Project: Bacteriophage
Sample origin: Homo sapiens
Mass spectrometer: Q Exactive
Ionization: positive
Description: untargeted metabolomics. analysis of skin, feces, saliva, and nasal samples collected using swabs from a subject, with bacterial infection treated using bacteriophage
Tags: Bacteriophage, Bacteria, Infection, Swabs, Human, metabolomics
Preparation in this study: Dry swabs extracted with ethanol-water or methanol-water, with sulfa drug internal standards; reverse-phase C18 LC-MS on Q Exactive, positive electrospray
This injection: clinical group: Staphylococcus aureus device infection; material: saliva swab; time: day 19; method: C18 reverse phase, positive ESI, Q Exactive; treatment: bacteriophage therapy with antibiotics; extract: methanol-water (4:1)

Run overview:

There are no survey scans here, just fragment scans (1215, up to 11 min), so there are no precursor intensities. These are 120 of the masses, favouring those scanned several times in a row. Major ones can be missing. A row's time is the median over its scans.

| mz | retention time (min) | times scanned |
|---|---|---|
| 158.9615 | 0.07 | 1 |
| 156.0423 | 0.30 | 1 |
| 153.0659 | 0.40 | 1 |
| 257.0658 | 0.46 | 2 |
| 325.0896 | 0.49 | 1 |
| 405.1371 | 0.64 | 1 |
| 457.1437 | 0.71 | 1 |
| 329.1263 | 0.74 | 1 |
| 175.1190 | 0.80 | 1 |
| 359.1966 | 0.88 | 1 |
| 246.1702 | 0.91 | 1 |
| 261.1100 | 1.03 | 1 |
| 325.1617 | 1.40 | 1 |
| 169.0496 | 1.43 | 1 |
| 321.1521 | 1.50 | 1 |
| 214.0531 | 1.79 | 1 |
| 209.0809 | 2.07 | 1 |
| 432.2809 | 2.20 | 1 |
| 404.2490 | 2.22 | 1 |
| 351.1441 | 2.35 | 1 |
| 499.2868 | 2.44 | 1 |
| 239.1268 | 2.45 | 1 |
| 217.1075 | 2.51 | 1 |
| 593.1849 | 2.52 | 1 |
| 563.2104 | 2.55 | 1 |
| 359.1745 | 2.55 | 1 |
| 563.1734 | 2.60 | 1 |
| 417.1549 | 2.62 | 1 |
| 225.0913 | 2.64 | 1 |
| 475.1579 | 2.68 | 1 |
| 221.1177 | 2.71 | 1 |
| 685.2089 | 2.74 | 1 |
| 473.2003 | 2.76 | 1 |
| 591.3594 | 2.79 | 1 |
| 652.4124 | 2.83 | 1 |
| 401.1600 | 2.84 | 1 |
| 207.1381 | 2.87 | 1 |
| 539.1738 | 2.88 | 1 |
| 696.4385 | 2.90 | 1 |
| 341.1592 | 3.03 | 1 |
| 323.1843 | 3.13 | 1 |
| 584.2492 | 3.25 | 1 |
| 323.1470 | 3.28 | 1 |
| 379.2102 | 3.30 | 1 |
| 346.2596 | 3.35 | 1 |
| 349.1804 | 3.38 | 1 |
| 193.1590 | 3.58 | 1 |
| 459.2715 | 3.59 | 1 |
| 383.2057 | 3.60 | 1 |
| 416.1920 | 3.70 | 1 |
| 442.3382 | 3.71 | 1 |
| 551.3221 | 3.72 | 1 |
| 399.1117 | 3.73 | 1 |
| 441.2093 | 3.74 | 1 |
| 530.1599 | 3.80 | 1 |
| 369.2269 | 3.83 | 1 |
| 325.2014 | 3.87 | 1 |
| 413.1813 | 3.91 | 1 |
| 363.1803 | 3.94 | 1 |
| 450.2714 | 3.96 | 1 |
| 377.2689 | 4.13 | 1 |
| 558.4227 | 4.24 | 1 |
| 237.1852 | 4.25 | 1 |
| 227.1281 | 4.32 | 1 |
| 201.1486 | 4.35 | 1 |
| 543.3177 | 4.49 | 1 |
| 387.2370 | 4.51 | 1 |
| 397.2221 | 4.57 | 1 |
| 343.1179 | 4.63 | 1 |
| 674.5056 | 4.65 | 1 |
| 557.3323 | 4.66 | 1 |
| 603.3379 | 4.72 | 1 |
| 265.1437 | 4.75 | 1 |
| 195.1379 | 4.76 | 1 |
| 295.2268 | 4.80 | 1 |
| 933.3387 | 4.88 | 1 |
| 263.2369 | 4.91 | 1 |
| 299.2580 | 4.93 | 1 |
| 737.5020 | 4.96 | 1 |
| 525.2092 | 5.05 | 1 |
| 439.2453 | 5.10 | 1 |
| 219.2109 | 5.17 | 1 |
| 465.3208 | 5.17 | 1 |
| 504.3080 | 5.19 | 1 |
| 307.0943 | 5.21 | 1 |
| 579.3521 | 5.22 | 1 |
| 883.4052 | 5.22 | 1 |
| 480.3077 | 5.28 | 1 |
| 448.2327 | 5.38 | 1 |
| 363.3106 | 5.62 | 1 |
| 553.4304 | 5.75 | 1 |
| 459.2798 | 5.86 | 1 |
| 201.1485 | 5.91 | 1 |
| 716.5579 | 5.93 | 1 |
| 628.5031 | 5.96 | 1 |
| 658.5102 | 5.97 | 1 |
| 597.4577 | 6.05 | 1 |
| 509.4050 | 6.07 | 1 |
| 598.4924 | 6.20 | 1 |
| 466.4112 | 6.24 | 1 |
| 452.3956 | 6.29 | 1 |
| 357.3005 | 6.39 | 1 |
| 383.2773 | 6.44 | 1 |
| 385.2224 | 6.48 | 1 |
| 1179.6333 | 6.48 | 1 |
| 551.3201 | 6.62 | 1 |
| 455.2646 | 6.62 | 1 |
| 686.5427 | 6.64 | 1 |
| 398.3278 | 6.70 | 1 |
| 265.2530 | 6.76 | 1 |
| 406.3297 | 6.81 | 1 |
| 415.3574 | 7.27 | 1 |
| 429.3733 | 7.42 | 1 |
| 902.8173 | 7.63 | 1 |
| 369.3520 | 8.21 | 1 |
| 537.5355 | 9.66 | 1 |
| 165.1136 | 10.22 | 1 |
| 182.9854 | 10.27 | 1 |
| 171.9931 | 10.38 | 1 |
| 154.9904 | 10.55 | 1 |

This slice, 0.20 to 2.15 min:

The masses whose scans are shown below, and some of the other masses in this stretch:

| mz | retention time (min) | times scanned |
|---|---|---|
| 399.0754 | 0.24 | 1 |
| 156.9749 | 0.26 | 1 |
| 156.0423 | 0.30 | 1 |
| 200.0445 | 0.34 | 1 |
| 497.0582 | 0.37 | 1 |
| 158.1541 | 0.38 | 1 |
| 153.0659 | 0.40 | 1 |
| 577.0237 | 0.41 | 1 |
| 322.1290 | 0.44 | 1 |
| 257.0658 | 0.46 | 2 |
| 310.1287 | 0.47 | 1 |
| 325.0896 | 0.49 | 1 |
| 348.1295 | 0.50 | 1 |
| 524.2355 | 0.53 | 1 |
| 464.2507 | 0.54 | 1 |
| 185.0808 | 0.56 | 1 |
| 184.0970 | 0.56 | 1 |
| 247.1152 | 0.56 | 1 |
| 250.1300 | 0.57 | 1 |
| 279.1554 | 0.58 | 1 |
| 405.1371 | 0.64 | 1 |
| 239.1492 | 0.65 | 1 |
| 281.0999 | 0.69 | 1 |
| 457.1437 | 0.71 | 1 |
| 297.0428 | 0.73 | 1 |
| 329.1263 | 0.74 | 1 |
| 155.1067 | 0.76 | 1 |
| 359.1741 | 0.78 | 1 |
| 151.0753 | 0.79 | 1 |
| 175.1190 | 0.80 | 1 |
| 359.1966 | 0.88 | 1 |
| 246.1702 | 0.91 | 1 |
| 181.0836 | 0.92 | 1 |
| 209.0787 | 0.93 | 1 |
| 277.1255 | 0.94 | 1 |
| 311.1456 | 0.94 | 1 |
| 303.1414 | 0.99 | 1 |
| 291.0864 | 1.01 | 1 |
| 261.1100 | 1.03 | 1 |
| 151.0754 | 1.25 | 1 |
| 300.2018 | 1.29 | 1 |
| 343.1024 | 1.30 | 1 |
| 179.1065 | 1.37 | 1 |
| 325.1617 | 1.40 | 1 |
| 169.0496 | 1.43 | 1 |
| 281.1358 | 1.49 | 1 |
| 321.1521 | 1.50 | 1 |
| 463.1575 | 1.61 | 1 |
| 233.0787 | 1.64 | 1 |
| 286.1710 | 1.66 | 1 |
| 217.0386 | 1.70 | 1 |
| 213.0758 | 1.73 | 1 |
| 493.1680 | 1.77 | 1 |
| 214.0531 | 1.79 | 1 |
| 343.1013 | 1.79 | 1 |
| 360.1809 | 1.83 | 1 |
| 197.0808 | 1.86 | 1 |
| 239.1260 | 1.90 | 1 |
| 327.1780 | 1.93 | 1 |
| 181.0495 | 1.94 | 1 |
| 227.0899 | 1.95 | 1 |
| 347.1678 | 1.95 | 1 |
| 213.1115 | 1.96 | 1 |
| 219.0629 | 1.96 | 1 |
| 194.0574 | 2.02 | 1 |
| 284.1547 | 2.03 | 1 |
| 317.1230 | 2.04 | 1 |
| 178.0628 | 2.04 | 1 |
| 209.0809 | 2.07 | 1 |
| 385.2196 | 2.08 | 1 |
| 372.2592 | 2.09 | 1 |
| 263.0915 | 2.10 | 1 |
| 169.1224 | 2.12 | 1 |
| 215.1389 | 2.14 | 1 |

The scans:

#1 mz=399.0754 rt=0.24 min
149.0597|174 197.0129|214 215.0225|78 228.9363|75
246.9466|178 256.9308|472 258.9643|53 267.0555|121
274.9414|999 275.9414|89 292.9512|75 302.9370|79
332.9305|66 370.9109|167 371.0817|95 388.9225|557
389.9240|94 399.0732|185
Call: Likely inorganic or metal-containing ion.

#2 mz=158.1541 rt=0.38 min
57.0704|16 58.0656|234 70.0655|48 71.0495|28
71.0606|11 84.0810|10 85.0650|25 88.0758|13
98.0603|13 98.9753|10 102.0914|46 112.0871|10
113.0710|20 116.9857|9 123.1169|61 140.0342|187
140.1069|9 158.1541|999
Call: Fragments: 123.1169 C9H15+, 70.0655 C4H8N+, 58.0656 C3H8N+. [M+H]+ of C9H19NO; best candidate, uncertain: 2,2,6,6-Tetramethyl-4-piperidinol, CC1(C)CC(O)CC(C)(C)N1.
Possible structures for C9H19NO [M+H]+ (probability):
- 2,2,6,6-Tetramethyl-4-piperidinol, CC1(C)CC(O)CC(C)(C)N1 59%
- none of these 41%

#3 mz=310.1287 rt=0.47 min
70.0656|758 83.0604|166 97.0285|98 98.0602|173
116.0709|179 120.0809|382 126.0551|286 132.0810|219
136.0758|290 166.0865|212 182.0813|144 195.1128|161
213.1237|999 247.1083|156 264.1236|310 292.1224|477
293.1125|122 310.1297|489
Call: Fragment formulas: 264.1236 C14H18NO4+, 136.0758 C8H10NO+, 132.0810 C9H10N+, 126.0551 C6H8NO2+, 120.0809 C8H10N+, 70.0656 C4H8N+. Best ion formula, uncertain: C15H20NO6+.

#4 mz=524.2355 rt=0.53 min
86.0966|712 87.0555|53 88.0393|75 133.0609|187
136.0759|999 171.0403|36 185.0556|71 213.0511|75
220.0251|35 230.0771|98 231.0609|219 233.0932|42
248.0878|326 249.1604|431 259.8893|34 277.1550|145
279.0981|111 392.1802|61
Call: Fragment formulas: 249.1604 C14H21N2O2+, 248.0878 C8H14N3O6+, 231.0609 C8H11N2O6+, 136.0759 C8H10NO+, 133.0609 C4H9N2O3+, 86.0966 C5H12N+. C23H34N5O9+; most likely C23H33N5O9 as [M+H]+. No structure assigned. Likely class: Polypeptides.
Possible structures for C23H33N5O9 [M+H]+ (probability):
- CCC(C)C(N)C(=O)NC(Cc1ccc(O)cc1)C(=O)NC(CC(=O)O)C(=O)NC(CC(N)=O)C(=O)O (in silico) 7%
- CC(C)CC(N)C(=O)NC(Cc1ccc(O)cc1)C(=O)NC(CC(=O)O)C(=O)NC(CC(N)=O)C(=O)O (in silico) 6%
- none of these 87%

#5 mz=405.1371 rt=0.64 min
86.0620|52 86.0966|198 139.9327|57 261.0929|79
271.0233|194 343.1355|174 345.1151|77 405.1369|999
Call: Best ion formula, uncertain: C16H22N4NaO7+. Another ion of the same compound would help confirm this.

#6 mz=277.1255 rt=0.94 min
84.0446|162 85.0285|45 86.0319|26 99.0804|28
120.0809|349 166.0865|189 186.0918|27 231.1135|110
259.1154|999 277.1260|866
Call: Mass differences fit H2O to 259.1154. Small ions: 120.0809 C8H10N+, 84.0446 C4H6NO+.

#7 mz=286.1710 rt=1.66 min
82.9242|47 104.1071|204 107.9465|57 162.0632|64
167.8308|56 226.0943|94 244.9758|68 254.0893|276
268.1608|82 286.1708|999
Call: Mass differences fit H2O to 268.1608.

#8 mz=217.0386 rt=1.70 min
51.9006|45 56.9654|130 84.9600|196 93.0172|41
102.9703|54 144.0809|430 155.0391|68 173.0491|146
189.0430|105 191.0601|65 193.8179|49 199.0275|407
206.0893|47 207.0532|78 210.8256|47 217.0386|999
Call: Mass differences fit H2O to 199.0275, CO to 189.0430, CO2 to 173.0491.

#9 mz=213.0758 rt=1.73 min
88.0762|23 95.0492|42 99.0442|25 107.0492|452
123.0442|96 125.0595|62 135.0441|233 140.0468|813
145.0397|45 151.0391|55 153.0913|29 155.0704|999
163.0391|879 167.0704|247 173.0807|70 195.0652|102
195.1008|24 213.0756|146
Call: Fragments: 167.0704 C9H11O3+, 163.0391 C9H7O3+, 155.0704 C8H11O3+, 107.0492 C7H7O+. Likely Danielone, COc1cc(C(=O)CO)cc(OC)c1O (C10H12O5, [M+H]+). Likely class: Organooxygen compounds.
Possible structures for C10H12O5 [M+H]+ (probability):
- Danielone, COc1cc(C(=O)CO)cc(OC)c1O 75%
- none of these 25%

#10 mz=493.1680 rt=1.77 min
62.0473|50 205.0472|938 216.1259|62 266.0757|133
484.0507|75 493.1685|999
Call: C22H30NaO11+; most likely C22H30O11 as [M+Na]+. No structure assigned. This scan alone may not settle the call.
Possible structures for C22H30O11 [M+Na]+ (probability):
- COc1cc(C(O)C(CO)Oc2c(OC)cc(C(O)C(O)CO)cc2OC)cc(OC)c1O (in silico) 15%
- none of these 85%

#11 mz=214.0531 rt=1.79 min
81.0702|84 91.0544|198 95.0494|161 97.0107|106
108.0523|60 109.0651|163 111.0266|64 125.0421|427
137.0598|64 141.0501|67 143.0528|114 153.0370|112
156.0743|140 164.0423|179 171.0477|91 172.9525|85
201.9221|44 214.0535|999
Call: Fragment formulas: 153.0370 C8H9OS+, 143.0528 C7H11OS+, 125.0421 C7H9S+, 109.0651 C7H9O+, 95.0494 C6H7O+, 91.0544 C7H7+. Best ion formula, uncertain: C9H12NO3S+.

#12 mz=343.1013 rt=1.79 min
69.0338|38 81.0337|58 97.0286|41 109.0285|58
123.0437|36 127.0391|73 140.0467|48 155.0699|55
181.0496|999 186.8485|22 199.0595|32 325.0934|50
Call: Assigned ions: 325.0934 C15H17O8+, 181.0496 C9H9O4+, 155.0699 C8H11O3+, 127.0391 C6H7O3+, 109.0285 C6H5O2+, 81.0337 C5H5O+. Tentatively COc1cc(C(=O)OCC2OC(O)C(O)C(O)C2O)cc(OC)c1O or a related isomer (C15H20O10, [M+H-H2O]+). Likely class: Tannins.

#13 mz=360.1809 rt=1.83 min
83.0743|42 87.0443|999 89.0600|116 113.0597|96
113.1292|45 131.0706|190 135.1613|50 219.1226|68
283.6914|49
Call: Candidate ion formulas, none certain: C20H26NO5+, score 0.87. Under C20H26NO5+: assigned product ions: 131.0706 C6H11O3+, 113.0597 C6H9O2+, 87.0443 C4H7O2+.

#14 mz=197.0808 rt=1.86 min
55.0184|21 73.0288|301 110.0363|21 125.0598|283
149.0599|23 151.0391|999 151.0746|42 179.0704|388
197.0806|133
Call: Fragments: 179.0704 C10H11O3+, 151.0391 C8H7O3+, 73.0288 C3H5O2+. [M+H]+ of C10H12O4; best candidate, uncertain: beta-Hydroxypropiovanillone, COc1cc(C(=O)CCO)ccc1O. Likely class: Organooxygen compounds.
Possible structures for C10H12O4 [M+H]+ (probability):
- beta-Hydroxypropiovanillone, COc1cc(C(=O)CCO)ccc1O 58%
- 3-hydroxy-1-(3-hydroxy-4-methoxyphenyl)propan-1-one, COc1ccc(C(=O)CCO)cc1O 3%
- none of these 39%

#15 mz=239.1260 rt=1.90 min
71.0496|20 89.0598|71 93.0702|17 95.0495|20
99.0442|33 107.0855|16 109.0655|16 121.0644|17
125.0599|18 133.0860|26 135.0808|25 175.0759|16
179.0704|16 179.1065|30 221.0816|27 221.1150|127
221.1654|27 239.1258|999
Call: C11H20NaO4+; most likely C11H20O4 as [M+Na]+. No structure assigned. This scan alone may not settle the call.

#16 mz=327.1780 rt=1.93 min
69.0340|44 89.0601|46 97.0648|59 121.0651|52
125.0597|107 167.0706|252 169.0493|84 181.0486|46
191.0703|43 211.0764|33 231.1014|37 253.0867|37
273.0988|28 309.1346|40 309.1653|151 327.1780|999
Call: Best ion formula, uncertain: C15H28NaO6+. This scan alone may not settle the call.

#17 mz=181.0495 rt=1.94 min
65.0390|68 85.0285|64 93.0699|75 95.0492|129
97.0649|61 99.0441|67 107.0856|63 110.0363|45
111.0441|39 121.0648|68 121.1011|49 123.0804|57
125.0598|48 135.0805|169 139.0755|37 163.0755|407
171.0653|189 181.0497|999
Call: Fragment formulas: 95.0492 C6H7O+, 93.0699 C7H9+, 65.0390 C5H5+. The ion is C9H9O4+.

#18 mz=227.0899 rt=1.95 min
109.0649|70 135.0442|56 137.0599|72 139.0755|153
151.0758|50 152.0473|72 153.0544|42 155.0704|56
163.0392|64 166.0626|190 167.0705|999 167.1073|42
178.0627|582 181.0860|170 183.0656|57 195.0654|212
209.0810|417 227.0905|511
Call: Small ions: 155.0704 C8H11O3+, 151.0758 C9H11O2+, 109.0649 C7H9O+.

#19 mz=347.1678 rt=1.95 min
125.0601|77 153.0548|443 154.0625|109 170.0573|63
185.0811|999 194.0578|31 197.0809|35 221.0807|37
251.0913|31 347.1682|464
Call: Candidate ion formulas, none certain: C14H28NaO8+, score 0.36. Small ions: 153.0548 C8H9O3+, 125.0601 C7H9O2+.

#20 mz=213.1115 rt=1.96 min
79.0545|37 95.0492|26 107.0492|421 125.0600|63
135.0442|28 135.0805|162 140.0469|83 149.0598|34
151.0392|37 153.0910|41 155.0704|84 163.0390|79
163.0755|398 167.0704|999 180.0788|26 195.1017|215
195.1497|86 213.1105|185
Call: Fragments: 195.1017 C11H15O3+, 167.0704 C9H11O3+, 163.0755 C10H11O2+, 155.0704 C8H11O3+, 135.0805 C9H11O+, 107.0492 C7H7O+. [M+H]+ of C11H16O4; best candidate, uncertain: 4-(3-hydroxypropyl)-2,6-dimethoxyphenol, COc1cc(CCCO)cc(OC)c1O. Likely class: Phenols.
Possible structures for C11H16O4 [M+H]+ (probability):
- 4-(3-hydroxypropyl)-2,6-dimethoxyphenol, COc1cc(CCCO)cc(OC)c1O 66%
- none of these 34%

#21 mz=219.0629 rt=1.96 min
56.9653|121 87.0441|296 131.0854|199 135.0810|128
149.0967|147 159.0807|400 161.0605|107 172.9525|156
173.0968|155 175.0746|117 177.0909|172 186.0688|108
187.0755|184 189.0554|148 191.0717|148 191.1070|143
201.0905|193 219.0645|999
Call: The ion is C10H12NaO4+. Another ion of the same compound would help confirm this.

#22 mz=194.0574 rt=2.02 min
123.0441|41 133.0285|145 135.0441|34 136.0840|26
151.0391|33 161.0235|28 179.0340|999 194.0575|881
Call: Probably not a sample metabolite as such: calcium adduct ion, CaC4H14N2O4+.

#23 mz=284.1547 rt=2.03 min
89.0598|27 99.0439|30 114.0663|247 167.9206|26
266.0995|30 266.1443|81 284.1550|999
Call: Mass differences fit H2O to 266.1443. Small ions: 114.0663 C4H8N3O+, 89.0598 C4H9O2+.

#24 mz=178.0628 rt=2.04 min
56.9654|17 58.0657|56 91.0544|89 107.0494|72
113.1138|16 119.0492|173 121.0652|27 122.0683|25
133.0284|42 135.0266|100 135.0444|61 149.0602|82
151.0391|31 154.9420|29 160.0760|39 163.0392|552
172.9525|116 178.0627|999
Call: Probably not a sample metabolite as such: calcium adduct ion, CaC4H14N2O3+.

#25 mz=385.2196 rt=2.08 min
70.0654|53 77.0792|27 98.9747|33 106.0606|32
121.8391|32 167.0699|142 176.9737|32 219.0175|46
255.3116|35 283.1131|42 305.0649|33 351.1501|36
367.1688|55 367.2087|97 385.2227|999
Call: Mass differences fit H2O to 367.2087. Small ions: 70.0654 C4H8N+.

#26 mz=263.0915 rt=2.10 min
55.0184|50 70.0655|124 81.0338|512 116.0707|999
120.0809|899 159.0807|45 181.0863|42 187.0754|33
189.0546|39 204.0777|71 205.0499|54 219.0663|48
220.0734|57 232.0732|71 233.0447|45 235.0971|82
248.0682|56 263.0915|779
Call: Small ions: 120.0809 C8H10N+, 116.0707 C5H10NO2+, 81.0338 C5H5O+, 70.0655 C4H8N+, 55.0184 C3H3O+.

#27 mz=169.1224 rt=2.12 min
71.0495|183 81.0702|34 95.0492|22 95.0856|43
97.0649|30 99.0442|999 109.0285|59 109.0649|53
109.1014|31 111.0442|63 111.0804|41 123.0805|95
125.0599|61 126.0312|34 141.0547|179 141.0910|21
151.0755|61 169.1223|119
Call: Peaks explained: 123.0805 C8H11O+, 111.0442 C6H7O2+, 99.0442 C5H7O2+, 71.0495 C4H7O+. C10H17O2+; most likely C10H16O2 as [M+H]+. No structure assigned.

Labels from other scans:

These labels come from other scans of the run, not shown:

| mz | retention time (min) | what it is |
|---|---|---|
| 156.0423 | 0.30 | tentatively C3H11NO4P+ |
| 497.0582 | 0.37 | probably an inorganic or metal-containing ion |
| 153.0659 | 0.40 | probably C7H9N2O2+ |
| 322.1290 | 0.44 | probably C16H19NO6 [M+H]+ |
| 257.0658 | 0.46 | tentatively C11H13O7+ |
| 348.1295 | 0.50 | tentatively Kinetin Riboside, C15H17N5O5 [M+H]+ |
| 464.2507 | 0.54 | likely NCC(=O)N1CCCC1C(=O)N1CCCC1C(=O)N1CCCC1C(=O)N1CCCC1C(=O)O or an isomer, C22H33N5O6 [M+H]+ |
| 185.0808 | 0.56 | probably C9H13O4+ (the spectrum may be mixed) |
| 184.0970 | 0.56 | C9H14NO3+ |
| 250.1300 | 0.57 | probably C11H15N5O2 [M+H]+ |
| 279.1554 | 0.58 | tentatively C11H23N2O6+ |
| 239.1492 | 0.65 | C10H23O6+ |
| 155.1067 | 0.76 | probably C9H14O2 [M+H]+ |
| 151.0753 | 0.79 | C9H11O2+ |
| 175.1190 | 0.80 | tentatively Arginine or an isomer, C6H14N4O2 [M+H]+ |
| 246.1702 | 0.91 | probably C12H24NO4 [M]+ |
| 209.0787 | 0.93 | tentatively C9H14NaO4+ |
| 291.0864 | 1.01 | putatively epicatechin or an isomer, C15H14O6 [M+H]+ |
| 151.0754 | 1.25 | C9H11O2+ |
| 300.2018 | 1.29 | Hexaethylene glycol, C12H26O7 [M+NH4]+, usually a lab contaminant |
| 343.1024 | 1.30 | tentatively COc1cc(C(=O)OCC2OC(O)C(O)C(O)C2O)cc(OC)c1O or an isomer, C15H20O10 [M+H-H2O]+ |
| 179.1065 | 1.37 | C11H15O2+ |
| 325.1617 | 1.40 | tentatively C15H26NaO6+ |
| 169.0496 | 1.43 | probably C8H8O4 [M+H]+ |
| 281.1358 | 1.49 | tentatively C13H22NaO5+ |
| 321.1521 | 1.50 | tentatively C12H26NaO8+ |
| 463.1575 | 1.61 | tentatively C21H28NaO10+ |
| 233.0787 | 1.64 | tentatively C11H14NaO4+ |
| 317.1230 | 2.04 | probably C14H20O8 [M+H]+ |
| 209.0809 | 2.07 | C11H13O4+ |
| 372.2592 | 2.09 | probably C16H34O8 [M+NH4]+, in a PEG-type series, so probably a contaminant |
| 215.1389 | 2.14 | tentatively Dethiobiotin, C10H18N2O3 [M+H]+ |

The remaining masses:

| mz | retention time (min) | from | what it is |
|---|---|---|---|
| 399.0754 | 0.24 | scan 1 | probably an inorganic or metal-containing ion |
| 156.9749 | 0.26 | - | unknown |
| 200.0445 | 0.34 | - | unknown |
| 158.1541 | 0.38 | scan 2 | tentatively 2,2,6,6-Tetramethyl-4-piperidinol, C9H19NO [M+H]+, usually a lab contaminant |
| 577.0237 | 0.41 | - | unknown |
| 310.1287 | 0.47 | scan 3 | tentatively C15H20NO6+ |
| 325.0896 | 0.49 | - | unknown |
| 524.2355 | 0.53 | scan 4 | probably C23H33N5O9 [M+H]+ |
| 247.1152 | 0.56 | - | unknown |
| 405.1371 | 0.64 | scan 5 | tentatively C16H22N4NaO7+ |
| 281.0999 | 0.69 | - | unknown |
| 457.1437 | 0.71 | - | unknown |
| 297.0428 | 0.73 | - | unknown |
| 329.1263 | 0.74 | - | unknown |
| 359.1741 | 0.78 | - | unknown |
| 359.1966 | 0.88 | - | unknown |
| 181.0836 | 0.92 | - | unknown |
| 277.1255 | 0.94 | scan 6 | unknown |
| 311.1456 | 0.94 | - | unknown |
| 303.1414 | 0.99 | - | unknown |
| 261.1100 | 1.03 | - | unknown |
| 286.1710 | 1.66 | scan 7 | unknown |
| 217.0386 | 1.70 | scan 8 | unknown |
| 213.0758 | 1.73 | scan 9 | likely Danielone, C10H12O5 [M+H]+ |
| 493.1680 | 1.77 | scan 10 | probably C22H30O11 [M+Na]+ |
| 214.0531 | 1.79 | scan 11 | tentatively C9H12NO3S+ |
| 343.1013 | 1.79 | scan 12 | tentatively COc1cc(C(=O)OCC2OC(O)C(O)C(O)C2O)cc(OC)c1O or an isomer, C15H20O10 [M+H-H2O]+ |
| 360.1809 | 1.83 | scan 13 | unknown |
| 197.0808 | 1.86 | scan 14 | tentatively beta-Hydroxypropiovanillone, C10H12O4 [M+H]+ |
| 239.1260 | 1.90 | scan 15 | probably C11H20O4 [M+Na]+ |
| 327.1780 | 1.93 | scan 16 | tentatively C15H28NaO6+ |
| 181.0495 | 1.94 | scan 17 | probably C9H9O4+ |
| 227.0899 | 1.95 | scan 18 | unknown |
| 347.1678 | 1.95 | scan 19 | unknown |
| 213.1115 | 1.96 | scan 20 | tentatively 4-(3-hydroxypropyl)-2,6-dimethoxyphenol, C11H16O4 [M+H]+ |
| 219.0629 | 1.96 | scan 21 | probably C10H12NaO4+ |
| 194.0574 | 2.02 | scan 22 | probably a calcium adduct ion |
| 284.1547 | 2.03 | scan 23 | unknown |
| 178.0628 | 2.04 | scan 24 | probably a calcium adduct ion |
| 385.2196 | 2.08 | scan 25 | unknown |
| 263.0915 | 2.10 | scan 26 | unknown |
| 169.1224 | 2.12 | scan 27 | probably C10H16O2 [M+H]+ |